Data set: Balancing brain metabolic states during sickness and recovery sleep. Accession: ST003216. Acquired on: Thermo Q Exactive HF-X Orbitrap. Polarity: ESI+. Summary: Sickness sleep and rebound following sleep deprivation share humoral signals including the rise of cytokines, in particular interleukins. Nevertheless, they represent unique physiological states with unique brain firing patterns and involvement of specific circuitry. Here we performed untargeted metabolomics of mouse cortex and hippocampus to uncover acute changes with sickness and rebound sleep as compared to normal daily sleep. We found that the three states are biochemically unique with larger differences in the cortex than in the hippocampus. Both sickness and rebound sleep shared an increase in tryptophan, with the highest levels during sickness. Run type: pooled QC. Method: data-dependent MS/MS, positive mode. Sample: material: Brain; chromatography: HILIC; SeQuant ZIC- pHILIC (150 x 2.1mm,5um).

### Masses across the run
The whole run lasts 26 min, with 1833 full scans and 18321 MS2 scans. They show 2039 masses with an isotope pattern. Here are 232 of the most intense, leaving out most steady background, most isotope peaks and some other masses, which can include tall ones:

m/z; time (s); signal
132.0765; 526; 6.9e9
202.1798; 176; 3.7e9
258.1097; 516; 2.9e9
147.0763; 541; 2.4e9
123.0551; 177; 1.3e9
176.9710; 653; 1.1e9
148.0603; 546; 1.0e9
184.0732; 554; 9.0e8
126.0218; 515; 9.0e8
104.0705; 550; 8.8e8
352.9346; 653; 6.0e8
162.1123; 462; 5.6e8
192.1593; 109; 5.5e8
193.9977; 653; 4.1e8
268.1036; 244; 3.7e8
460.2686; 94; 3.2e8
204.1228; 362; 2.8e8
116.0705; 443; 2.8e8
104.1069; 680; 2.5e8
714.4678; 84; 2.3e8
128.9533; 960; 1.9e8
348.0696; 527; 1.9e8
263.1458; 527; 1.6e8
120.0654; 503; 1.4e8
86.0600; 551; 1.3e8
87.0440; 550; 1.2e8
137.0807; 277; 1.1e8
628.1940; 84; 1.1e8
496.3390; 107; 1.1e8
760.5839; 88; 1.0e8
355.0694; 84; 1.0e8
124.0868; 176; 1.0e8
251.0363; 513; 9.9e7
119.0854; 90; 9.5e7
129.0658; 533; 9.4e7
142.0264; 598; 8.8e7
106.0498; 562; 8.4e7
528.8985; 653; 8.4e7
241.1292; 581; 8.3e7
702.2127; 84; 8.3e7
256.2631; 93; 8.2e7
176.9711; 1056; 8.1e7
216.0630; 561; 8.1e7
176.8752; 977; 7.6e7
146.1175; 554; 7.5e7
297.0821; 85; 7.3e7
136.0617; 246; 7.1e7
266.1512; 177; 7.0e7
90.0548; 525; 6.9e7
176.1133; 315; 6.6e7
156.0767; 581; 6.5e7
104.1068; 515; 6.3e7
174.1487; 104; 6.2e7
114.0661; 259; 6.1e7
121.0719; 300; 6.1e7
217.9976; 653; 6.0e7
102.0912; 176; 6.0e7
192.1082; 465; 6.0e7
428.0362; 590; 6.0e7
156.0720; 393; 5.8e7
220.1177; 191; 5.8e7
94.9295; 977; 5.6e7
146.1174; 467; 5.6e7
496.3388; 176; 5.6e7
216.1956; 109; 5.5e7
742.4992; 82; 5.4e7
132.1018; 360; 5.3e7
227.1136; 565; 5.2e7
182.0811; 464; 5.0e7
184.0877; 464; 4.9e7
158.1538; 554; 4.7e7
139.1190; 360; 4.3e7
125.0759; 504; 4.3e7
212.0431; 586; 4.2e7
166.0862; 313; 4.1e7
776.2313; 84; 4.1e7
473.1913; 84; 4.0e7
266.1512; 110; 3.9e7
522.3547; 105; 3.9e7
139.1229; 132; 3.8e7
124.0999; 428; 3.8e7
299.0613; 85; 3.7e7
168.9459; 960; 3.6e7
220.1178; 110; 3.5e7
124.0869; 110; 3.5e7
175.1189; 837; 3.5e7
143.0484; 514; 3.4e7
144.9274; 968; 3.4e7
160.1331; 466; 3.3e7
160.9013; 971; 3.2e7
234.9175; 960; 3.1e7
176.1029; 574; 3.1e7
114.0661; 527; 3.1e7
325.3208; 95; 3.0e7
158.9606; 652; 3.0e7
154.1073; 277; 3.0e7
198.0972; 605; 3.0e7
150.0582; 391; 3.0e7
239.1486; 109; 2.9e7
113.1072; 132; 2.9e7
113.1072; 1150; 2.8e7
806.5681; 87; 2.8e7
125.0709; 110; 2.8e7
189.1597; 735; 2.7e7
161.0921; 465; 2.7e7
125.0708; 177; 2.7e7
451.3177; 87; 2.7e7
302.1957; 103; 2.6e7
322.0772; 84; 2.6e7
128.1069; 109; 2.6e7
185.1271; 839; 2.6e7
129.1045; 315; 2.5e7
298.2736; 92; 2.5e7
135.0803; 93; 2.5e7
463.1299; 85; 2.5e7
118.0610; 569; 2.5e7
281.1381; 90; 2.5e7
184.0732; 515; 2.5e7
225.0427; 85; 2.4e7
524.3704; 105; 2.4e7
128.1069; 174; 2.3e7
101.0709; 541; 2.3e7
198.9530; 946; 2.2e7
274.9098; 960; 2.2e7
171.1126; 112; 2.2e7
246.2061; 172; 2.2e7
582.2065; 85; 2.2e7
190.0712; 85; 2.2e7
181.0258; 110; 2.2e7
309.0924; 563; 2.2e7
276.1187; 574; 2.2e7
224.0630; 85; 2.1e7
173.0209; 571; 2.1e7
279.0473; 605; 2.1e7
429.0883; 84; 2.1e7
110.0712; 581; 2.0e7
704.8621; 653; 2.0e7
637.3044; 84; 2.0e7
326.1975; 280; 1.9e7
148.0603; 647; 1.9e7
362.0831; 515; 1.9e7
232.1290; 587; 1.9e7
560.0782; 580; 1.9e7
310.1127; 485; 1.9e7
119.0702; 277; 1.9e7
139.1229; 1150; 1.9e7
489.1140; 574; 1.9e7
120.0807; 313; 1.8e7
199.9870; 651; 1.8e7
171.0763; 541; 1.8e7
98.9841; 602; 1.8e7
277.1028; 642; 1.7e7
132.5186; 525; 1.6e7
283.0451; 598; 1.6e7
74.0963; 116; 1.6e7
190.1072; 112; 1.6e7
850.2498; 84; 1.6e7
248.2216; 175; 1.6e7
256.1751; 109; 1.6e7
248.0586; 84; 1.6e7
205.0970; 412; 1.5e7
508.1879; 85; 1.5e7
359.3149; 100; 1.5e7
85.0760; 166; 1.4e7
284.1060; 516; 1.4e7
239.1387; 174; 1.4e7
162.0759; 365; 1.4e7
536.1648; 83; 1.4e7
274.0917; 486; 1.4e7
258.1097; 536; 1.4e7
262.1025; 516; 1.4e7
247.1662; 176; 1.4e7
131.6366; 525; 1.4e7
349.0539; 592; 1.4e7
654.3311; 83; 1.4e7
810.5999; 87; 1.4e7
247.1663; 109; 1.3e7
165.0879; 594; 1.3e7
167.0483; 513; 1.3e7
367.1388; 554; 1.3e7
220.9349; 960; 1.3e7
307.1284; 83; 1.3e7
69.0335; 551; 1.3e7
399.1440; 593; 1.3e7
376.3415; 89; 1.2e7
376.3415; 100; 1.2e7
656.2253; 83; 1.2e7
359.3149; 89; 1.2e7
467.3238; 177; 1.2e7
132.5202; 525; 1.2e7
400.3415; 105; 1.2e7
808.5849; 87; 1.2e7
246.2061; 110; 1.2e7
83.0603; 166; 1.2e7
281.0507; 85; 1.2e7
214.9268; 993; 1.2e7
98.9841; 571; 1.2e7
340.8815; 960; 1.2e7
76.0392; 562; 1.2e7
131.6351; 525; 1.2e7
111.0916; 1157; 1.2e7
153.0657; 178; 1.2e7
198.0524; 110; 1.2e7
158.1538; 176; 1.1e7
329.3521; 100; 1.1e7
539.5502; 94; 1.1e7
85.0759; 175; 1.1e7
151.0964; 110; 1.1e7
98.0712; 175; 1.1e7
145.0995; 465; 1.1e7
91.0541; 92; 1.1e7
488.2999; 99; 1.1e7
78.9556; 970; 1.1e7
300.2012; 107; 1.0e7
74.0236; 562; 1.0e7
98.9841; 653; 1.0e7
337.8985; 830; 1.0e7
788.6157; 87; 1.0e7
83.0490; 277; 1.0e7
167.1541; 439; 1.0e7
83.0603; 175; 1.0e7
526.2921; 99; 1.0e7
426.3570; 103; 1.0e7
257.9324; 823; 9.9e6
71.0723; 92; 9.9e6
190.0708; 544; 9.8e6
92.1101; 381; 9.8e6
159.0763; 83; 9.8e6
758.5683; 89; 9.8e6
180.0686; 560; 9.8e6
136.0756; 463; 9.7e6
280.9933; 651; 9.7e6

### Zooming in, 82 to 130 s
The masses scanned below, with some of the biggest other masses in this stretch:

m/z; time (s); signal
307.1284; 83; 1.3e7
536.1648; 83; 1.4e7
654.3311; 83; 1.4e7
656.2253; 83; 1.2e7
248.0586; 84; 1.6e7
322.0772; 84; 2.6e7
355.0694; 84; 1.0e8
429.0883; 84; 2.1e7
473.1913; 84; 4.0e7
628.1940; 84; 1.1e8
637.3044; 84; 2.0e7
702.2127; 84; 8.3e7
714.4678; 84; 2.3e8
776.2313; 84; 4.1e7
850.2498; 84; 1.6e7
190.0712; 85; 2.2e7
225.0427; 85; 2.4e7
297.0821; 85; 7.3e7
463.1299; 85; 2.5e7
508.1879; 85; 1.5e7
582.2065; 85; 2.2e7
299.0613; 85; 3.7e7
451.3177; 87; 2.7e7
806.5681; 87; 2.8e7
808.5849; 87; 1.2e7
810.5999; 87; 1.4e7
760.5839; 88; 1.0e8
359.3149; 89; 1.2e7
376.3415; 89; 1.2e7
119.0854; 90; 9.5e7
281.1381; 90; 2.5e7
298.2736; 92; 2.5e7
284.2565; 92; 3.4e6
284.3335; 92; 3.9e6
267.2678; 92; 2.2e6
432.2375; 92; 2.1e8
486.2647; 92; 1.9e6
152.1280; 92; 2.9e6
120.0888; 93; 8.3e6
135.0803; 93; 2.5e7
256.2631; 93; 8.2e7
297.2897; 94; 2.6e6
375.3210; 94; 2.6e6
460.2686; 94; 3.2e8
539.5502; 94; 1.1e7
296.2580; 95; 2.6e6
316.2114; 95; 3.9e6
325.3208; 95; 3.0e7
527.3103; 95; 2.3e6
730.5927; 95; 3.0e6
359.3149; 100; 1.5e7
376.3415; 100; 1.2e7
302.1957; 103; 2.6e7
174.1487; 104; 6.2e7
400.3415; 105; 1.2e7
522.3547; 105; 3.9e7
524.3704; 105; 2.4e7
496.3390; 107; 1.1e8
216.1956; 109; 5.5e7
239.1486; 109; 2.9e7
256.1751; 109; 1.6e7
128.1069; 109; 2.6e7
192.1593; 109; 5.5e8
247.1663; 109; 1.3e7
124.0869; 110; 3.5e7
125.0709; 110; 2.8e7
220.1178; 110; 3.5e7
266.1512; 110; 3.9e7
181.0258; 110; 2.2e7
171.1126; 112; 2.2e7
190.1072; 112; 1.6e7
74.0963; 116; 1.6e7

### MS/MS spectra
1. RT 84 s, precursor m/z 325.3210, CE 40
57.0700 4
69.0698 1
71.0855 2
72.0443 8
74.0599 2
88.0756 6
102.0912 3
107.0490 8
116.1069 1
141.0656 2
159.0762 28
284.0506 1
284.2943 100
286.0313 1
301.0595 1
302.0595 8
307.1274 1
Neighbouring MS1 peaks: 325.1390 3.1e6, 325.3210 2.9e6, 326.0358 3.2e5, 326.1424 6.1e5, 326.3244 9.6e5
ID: Best ion formula, uncertain: C20H41N2O+. Confidence 0.64. The spectrum may be mixed.
Peak formulas, by exact mass:
284.2943 C18H38NO+ loss of C2H3N
107.0490 C7H7O+
88.0756 C4H10NO+
72.0443 C3H6NO+

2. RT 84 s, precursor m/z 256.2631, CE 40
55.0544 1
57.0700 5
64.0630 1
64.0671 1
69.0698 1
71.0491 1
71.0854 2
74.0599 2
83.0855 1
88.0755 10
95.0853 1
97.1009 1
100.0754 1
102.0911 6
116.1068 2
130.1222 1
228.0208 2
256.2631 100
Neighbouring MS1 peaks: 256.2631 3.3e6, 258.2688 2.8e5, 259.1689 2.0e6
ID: Palmitamide, C16H33NO, [M+H]+, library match (level 2). SMILES CCCCCCCCCCCCCCCC(N)=O Shorthand FA 16:0 amide. The spectrum does not place double bonds or branches.
Peak formulas, by exact mass:
256.2631 precursor
130.1222 C7H16NO+
116.1068 C6H14NO+
102.0911 C5H12NO+
100.0754 C5H10NO+
97.1009 C7H13+
95.0853 C7H11+
88.0755 C4H10NO+
83.0855 C6H11+
74.0599 C3H8NO+
71.0854 C5H11+
71.0491 C4H7O+
69.0698 C5H9+
57.0700 C4H9+
55.0544 C4H7+

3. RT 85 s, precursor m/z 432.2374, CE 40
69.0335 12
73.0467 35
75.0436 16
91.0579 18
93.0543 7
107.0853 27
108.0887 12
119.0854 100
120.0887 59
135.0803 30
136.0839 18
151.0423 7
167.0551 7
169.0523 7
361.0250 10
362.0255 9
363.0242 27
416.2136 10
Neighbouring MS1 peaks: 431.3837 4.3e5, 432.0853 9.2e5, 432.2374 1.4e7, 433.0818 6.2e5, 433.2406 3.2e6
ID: Ion formula C24H34NO6+; adduct and structure open. Confidence 0.93.
Peak formulas, by exact mass:
167.0551 C5H11O6+
135.0803 C9H11O+
119.0854 C9H11+
107.0853 C8H11+
93.0543 C3H9O3+
75.0436 C3H7O2+
69.0335 C4H5O+

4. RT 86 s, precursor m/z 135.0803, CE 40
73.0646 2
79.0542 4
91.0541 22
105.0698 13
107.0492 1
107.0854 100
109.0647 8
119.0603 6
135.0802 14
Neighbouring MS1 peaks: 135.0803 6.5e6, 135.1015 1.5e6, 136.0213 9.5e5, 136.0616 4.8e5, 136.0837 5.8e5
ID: Elutes with scan 3, which has this ion among its fragments, so it may be a piece formed before the scan. Without that clue: Ion formula C9H11O+; adduct and structure open. Confidence 1.00.
Peak formulas, by exact mass:
135.0802 precursor
109.0647 C7H9O+ loss of C2H2
107.0854 C8H11+ loss of CO
105.0698 C8H9+ loss of CH2O
91.0541 C7H7+ loss of C2H4O

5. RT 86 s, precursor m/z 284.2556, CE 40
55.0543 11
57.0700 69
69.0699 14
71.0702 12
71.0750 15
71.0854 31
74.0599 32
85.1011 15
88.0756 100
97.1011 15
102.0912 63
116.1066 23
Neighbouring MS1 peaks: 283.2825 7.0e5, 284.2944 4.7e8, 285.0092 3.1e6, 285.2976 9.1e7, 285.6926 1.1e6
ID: Small ions: 74.0599 C3H8NO+, 71.0854 C5H11+, 69.0699 C5H9+, 57.0700 C4H9+, 55.0543 C4H7+. The spectrum may be mixed.

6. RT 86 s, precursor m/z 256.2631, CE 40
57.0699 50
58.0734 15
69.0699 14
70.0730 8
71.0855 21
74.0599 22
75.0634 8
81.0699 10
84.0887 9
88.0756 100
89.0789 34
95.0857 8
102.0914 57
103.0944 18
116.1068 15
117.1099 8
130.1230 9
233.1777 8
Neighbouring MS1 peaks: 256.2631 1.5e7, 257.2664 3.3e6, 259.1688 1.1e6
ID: Ion formula C16H34NO+; adduct and structure open. Confidence 1.00.
Peak formulas, by exact mass:
130.1230 C7H16NO+
116.1068 C6H14NO+
102.0914 C5H12NO+
95.0857 C7H11+
88.0756 C4H10NO+
81.0699 C6H9+
74.0599 C3H8NO+
71.0855 C5H11+
69.0699 C5H9+
57.0699 C4H9+

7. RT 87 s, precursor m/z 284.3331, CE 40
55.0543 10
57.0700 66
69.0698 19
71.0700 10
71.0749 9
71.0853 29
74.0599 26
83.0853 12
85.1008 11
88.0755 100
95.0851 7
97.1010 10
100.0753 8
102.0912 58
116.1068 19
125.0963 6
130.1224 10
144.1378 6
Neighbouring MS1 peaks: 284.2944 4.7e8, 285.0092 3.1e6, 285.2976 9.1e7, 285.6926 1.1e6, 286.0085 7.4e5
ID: Small ions: 83.0853 C6H11+, 74.0599 C3H8NO+, 71.0853 C5H11+, 69.0698 C5H9+, 57.0700 C4H9+, 55.0543 C4H7+. The spectrum may be mixed.

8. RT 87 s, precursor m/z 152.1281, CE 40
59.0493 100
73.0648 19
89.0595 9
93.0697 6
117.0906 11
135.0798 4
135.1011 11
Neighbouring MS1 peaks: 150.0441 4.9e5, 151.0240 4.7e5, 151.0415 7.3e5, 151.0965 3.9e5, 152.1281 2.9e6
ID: Likely formula C6H14O3 ([M+NH4]+, ion C6H18NO3+). Confidence 0.98.
Peak formulas, by exact mass:
135.1011 C6H15O3+ loss of NH3
117.0906 C6H13O2+ loss of H2O + NH3
89.0595 C4H9O2+
73.0648 C4H9O+
59.0493 C3H7O+

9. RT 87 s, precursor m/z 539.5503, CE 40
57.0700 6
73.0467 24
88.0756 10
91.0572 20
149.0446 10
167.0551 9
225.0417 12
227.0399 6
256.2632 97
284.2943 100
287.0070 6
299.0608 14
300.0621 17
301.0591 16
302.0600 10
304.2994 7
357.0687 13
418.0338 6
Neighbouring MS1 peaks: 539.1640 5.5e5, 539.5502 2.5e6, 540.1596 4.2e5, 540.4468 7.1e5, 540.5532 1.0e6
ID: Best ion formula, uncertain: C34H71N2O2+. This scan alone may not settle the call. Confidence 0.72.
Peak formulas, by exact mass:
284.2943 C18H38NO+
256.2632 C16H34NO+
88.0756 C4H10NO+
57.0700 C4H9+

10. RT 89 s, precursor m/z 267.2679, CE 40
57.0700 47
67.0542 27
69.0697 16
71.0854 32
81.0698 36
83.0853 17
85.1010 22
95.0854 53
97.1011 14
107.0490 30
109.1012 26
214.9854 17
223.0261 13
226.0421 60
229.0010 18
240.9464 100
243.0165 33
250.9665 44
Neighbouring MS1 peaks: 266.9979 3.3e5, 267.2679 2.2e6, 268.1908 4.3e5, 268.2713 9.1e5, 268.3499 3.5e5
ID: Ion formula C18H35O+; adduct and structure open. This scan alone may not settle the call.

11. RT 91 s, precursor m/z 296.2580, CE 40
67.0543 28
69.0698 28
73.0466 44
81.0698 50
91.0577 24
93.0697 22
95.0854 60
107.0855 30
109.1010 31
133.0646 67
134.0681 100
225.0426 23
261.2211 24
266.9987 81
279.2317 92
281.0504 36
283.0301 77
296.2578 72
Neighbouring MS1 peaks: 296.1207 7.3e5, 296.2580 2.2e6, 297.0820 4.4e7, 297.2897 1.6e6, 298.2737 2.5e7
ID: Best ion formula, uncertain: C18H34NO2+. The call may need more than this one scan. Confidence 0.69.
Peak formulas, by exact mass:
296.2578 precursor
279.2317 C18H31O2+ loss of NH3
261.2211 C18H29O+ loss of H2O + NH3
133.0646 C9H9O+
109.1010 C8H13+
107.0855 C8H11+
95.0854 C7H11+
93.0697 C7H9+
81.0698 C6H9+
69.0698 C5H9+
67.0543 C5H7+

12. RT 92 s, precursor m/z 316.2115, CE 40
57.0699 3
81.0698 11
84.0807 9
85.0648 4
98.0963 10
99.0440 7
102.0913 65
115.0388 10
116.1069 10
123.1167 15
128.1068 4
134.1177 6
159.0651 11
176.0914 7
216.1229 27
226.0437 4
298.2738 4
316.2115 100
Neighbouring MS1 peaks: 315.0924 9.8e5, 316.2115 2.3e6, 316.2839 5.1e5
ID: [M+H]+ of C16H29NO5; a weak lead is COC(=O)CCC(=O)OCCN1C(C)(C)CC(O)CC1(C)C or something close to it. Confidence 0.52.
Candidates for C16H29NO5 [M+H]+, with the chance of each:
COC(=O)CCC(=O)OCCN1C(C)(C)CC(O)CC1(C)C, p=0.32
C=C(CC(=O)OC)OOCCN1C(C)(C)CC(O)CC1(C)C, p=0.06
COC(=O)CCC(=O)OCCN1C(C)(C)CCC(O)C1(C)C, p=0.05
COC(=O)CCC(=O)OC1CC(C)(C)N(CCO)C(C)(C)C1 (in silico), p=0.03
not listed, p=0.54
Peak formulas, by exact mass:
316.2115 precursor
216.1229 C10H18NO4+
176.0914 C7H14NO4+
159.0651 C7H11O4+
134.1177 C6H16NO2+
128.1068 C7H14NO+
123.1167 C9H15+
116.1069 C6H14NO+
115.0388 C5H7O3+
102.0913 C5H12NO+
99.0440 C5H7O2+
98.0963 C6H12N+
85.0648 C5H9O+
84.0807 C5H10N+
81.0698 C6H9+
57.0699 C4H9+

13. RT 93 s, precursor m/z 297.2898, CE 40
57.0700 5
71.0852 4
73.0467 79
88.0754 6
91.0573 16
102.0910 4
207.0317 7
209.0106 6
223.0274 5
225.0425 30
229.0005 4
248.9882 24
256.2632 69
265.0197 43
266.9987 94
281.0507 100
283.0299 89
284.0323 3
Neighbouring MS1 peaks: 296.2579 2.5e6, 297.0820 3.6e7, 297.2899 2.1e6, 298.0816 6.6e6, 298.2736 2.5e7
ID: Best ion formula, uncertain: C18H37N2O+. This scan alone may not settle the call. Much of the strong signal is not assigned to this ion. The spectrum may be mixed.

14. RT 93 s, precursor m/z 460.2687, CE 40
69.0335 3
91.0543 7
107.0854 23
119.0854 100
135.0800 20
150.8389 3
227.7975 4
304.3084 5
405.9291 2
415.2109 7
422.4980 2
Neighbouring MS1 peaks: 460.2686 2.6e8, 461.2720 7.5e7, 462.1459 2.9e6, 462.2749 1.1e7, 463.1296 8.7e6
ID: Tentative formulas, best first: C26H38NO6+ 0.88. If C26H38NO6+: assigned ions: 415.2109 C24H31O6+, 135.0800 C9H11O+, 119.0854 C9H11+, 107.0854 C8H11+, 91.0543 C7H7+. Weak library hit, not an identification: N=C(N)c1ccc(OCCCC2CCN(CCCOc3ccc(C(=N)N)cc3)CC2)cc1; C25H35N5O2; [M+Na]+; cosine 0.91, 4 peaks.

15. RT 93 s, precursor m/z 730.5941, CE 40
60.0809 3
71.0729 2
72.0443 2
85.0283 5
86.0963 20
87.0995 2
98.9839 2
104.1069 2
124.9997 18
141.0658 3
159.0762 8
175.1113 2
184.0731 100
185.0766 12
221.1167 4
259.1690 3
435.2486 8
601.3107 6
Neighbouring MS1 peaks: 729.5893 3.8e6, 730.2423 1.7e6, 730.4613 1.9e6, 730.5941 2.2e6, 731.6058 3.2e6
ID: Likely the lipid SM 36:2;O2 (C41H81N2O6P, [M+H]+). What was isolated is the M+1 isotope of that ion. Confidence 0.87. The spectrum may be mixed.

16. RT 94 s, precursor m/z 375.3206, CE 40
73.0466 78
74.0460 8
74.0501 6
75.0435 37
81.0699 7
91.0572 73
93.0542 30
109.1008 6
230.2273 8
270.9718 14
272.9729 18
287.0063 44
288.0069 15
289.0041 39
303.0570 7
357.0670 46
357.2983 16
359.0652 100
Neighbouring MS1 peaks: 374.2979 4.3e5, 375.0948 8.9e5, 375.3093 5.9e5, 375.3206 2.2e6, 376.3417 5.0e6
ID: Small ions: 109.1008 C8H13+, 93.0542 C3H9O3+, 81.0699 C6H9+, 75.0435 C3H7O2+.

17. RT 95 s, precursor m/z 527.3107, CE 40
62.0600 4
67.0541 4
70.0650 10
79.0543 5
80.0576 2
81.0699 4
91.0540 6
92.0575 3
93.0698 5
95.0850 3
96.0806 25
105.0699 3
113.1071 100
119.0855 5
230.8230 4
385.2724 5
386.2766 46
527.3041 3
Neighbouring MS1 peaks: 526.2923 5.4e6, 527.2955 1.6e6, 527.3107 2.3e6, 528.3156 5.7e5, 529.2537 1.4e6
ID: Tentative formulas, best first: C30H43N2O6+ 0.64. If C30H43N2O6+: fragment formulas: 385.2724 C25H37O3+, 119.0855 C9H11+, 113.1071 C6H13N2+, 96.0806 C6H10N+, 93.0698 C7H9+, 91.0540 C7H7+, 79.0543 C6H7+, 70.0650 C4H8N+, 67.0541 C5H7+, 62.0600 C2H8NO+.

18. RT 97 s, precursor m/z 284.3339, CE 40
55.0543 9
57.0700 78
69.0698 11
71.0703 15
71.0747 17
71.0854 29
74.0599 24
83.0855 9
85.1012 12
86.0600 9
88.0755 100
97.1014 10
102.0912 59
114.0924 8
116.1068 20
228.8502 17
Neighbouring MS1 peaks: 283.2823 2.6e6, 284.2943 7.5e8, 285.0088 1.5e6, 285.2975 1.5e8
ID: Small ions: 83.0855 C6H11+, 74.0599 C3H8NO+, 71.0854 C5H11+, 69.0698 C5H9+, 57.0700 C4H9+, 55.0543 C4H7+. The spectrum may be mixed.

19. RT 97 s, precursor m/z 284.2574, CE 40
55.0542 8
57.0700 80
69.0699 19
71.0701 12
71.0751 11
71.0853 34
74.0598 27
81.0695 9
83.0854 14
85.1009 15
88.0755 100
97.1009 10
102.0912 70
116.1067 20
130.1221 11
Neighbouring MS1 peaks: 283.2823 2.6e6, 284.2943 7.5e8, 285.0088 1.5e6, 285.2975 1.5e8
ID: Tentative formulas, best first: C17H34NO2+ 0.61. If right, neutral C17H33NO2, [M+H]+. If C17H34NO2+: fragments: 130.1221 C7H16NO+, 116.1067 C6H14NO+, 102.0912 C5H12NO+, 97.1009 C7H13+, 88.0755 C4H10NO+, 85.1009 C6H13+, 83.0854 C6H11+, 81.0695 C6H9+, 74.0598 C3H8NO+, 71.0853 C5H11+, 69.0699 C5H9+, 57.0700 C4H9+, 55.0542 C4H7+. The spectrum may be mixed.

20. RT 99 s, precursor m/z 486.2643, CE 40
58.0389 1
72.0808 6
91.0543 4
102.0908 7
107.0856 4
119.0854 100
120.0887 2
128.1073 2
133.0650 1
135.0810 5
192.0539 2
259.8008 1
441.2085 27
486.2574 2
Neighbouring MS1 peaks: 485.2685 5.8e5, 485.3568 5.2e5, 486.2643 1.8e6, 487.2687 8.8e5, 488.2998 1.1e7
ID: Small ions: 119.0854 C9H11+, 102.0908 C5H12NO+, 72.0808 C4H10N+.

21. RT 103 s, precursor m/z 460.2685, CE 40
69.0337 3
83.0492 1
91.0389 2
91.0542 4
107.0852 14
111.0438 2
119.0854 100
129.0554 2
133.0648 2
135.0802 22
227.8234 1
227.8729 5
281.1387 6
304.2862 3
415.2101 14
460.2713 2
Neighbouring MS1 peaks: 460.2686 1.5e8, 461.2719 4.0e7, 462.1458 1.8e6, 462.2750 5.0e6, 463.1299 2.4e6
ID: Neutral losses: C2H7N to 415.2101. Tentative formulas, best first: C26H38NO6+ 0.88. If C26H38NO6+: fragments: 415.2101 C24H31O6+, 281.1387 C15H21O5+, 135.0802 C9H11O+, 119.0854 C9H11+, 107.0852 C8H11+.

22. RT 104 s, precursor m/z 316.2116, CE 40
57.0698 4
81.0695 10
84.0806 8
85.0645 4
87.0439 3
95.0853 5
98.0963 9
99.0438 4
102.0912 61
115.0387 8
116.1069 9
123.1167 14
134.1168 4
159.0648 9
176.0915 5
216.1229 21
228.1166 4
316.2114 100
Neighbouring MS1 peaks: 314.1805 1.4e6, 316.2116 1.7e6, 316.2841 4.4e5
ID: [M+H]+ of C16H29NO5; a weak lead is COC(=O)CCC(=O)OCCN1C(C)(C)CC(O)CC1(C)C or something close to it. Confidence 0.51.
Candidates for C16H29NO5 [M+H]+, with the chance of each:
COC(=O)CCC(=O)OCCN1C(C)(C)CC(O)CC1(C)C, p=0.28
C=C(CC(=O)OC)OOCCN1C(C)(C)CC(O)CC1(C)C, p=0.14
CC1(C)CC(O)CC(C)(C)N1CCOC(=O)CCCC(=O)O (in silico), p=0.06
not listed, p=0.52
Peak formulas, by exact mass:
316.2114 precursor
216.1229 C10H18NO4+
176.0915 C7H14NO4+
159.0648 C7H11O4+
134.1168 C6H16NO2+
123.1167 C9H15+
116.1069 C6H14NO+
115.0387 C5H7O3+
102.0912 C5H12NO+
99.0438 C5H7O2+
98.0963 C6H12N+
95.0853 C7H11+
87.0439 C4H7O2+
85.0645 C5H9O+
84.0806 C5H10N+
81.0695 C6H9+
57.0698 C4H9+

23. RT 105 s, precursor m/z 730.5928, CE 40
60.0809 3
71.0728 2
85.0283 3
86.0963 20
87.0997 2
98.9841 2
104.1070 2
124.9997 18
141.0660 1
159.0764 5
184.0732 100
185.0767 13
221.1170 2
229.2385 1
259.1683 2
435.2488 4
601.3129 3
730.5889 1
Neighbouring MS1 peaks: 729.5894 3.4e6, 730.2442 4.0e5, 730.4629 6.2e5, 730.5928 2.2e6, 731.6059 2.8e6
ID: Likely the lipid SM 36:2;O2 (C41H81N2O6P, [M+H]+). What was isolated is the M+1 isotope of that ion. Confidence 0.90.

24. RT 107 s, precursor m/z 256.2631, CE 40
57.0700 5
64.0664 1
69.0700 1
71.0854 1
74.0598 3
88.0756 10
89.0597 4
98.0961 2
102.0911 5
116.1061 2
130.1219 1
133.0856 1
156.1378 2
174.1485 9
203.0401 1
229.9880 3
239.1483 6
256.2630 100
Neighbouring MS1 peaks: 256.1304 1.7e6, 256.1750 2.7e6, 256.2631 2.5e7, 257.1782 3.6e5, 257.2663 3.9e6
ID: [M+H]+ of C16H33NO; a weak lead is Palmitamide, CCCCCCCCCCCCCCCC(N)=O or something close to it. Confidence 0.65. Class: Fatty Acyls.
Candidates for C16H33NO [M+H]+, with the chance of each:
Palmitamide, CCCCCCCCCCCCCCCC(N)=O, p=0.38
not listed, p=0.62
Peak formulas, by exact mass:
256.2630 precursor
156.1378 C9H18NO+
130.1219 C7H16NO+
116.1061 C6H14NO+
102.0911 C5H12NO+
98.0961 C6H12N+
88.0756 C4H10NO+
74.0598 C3H8NO+
71.0854 C5H11+
69.0700 C5H9+
57.0700 C4H9+

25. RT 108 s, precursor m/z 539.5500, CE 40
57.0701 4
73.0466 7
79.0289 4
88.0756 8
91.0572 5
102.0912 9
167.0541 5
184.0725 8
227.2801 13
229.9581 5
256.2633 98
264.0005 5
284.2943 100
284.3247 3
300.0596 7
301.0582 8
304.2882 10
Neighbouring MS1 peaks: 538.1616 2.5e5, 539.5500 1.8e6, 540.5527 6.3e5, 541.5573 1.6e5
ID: Best ion formula, uncertain: C34H71N2O2+. Confidence 0.73.
Peak formulas, by exact mass:
284.2943 C18H38NO+
256.2633 C16H34NO+
102.0912 C5H12NO+
88.0756 C4H10NO+
57.0701 C4H9+

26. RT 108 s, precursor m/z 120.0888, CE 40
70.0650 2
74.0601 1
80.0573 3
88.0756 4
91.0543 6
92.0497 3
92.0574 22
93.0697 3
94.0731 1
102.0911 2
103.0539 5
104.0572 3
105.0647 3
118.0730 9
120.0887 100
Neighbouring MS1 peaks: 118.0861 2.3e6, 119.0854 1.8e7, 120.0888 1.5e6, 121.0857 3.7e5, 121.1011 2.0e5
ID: Neutral losses: C2H4 to 92.0574. Small ions: 88.0756 C4H10NO+.

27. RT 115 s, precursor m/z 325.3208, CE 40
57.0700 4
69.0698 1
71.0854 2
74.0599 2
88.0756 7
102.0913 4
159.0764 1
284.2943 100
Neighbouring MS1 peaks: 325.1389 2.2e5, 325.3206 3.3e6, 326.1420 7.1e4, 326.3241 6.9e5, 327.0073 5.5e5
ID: Best ion formula, uncertain: C20H41N2O+. Confidence 0.64.
Peak formulas, by exact mass:
284.2943 C18H38NO+ loss of C2H3N
88.0756 C4H10NO+
57.0700 C4H9+

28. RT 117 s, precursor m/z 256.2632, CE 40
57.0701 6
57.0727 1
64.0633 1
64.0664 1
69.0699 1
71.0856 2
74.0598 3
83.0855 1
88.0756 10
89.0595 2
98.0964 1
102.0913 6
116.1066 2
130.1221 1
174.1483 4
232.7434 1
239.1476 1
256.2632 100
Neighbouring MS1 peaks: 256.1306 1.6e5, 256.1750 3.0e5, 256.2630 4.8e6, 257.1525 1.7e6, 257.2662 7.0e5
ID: Likely Palmitamide, CCCCCCCCCCCCCCCC(N)=O or a close isomer (C16H33NO, [M+H]+). Confidence 0.84.
Peak formulas, by exact mass:
256.2632 precursor
130.1221 C7H16NO+
116.1066 C6H14NO+
102.0913 C5H12NO+
98.0964 C6H12N+
88.0756 C4H10NO+
83.0855 C6H11+
74.0598 C3H8NO+
71.0856 C5H11+
69.0699 C5H9+
57.0701 C4H9+

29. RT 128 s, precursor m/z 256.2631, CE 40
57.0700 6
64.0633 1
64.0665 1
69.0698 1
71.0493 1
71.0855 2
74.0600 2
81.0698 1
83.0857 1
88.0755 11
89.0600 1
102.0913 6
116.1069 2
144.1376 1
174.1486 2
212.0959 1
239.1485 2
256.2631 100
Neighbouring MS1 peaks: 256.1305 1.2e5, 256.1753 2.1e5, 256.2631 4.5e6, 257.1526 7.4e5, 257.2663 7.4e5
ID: Likely Palmitamide, CCCCCCCCCCCCCCCC(N)=O or a close isomer (C16H33NO, [M+H]+). Confidence 0.86.
Peak formulas, by exact mass:
256.2631 precursor
144.1376 C8H18NO+
116.1069 C6H14NO+
102.0913 C5H12NO+
88.0755 C4H10NO+
83.0857 C6H11+
81.0698 C6H9+
74.0600 C3H8NO+
71.0855 C5H11+
71.0493 C4H7O+
69.0698 C5H9+
57.0700 C4H9+

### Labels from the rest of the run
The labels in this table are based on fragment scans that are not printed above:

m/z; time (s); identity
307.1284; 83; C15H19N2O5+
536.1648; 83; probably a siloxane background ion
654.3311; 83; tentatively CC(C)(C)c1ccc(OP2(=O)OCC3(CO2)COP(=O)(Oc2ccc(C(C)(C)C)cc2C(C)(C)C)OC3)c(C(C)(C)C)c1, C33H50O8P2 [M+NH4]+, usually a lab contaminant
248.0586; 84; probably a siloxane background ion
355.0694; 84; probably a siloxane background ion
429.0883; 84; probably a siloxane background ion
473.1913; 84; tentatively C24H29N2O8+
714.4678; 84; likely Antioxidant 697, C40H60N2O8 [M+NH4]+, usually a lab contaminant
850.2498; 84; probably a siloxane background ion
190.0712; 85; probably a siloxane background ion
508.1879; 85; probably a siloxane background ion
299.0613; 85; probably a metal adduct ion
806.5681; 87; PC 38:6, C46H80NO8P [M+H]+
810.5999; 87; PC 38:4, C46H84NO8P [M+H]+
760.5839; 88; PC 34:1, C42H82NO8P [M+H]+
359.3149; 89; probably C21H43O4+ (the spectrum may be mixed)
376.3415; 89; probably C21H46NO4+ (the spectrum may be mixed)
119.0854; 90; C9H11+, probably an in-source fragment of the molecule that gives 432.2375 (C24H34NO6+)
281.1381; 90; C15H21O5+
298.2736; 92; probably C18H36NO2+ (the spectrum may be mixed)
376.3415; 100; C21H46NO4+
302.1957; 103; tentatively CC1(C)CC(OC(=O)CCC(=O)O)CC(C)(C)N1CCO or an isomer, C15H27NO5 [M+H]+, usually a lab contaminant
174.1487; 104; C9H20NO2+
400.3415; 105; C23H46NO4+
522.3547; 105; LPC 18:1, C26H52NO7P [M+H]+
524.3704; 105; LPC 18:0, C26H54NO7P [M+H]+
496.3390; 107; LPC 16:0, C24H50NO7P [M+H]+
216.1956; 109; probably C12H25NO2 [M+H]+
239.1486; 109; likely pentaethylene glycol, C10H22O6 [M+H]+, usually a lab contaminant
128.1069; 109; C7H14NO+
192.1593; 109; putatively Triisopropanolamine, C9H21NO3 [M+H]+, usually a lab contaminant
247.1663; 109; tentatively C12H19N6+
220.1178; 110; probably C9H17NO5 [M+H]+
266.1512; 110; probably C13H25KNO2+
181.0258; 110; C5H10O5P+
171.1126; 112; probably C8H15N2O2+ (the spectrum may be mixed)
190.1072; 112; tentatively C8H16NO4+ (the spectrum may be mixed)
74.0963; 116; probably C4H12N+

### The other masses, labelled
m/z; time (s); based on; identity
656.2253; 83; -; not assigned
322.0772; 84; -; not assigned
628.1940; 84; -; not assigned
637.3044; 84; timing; probably [M+H]+ of the molecule that gives 654.3311 (C33H50O8P2), usually a lab contaminant
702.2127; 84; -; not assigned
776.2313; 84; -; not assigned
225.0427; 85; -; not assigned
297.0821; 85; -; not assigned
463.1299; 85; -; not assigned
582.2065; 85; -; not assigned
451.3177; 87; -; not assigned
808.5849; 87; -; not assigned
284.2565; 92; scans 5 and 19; not assigned
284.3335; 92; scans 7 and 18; not assigned
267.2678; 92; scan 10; probably C18H35O+
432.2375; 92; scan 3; C24H34NO6+
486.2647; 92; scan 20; not assigned
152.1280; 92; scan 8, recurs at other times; probably C6H14O3 [M+NH4]+ (perhaps background, or a peak's tail)
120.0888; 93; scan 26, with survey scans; probably an isotope peak of 119.0854
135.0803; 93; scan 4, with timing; C9H11O+, probably an in-source fragment of the molecule that gives 432.2375 (C24H34NO6+)
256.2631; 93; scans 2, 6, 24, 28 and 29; putatively Palmitamide or an isomer, C16H33NO [M+H]+, usually a lab contaminant
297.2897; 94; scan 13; tentatively C18H37N2O+ (the spectrum may be mixed)
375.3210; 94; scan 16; not assigned
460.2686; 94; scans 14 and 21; not assigned
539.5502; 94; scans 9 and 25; tentatively C34H71N2O2+
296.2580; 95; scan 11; tentatively C18H34NO2+
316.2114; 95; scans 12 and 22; tentatively COC(=O)CCC(=O)OCCN1C(C)(C)CC(O)CC1(C)C or an isomer, C16H29NO5 [M+H]+, usually a lab contaminant
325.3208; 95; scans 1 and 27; tentatively C20H41N2O+ (the spectrum may be mixed)
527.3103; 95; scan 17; not assigned
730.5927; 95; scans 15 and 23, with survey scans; probably an isotope peak of 729.5894
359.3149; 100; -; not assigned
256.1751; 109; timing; probably [M+NH4]+ of the molecule that gives 239.1486 (likely pentaethylene glycol), usually a lab contaminant
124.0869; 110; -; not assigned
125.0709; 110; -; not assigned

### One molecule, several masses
- At 83 s, 2 masses probably come from one molecule, tentatively CC(C)(C)c1ccc(OP2(=O)OCC3(CO2)COP(=O)(Oc2ccc(C(C)(C)C)cc2C(C)(C)C)OC3)c(C(C)(C)C)c1 (C33H50O8P2), usually a lab contaminant: 654.3311 [M+NH4]+ and 637.3044 [M+H]+.
- At 109 s, 2 masses probably come from one molecule, likely pentaethylene glycol (C10H22O6), usually a lab contaminant: 239.1486 [M+H]+ and 256.1751 [M+NH4]+.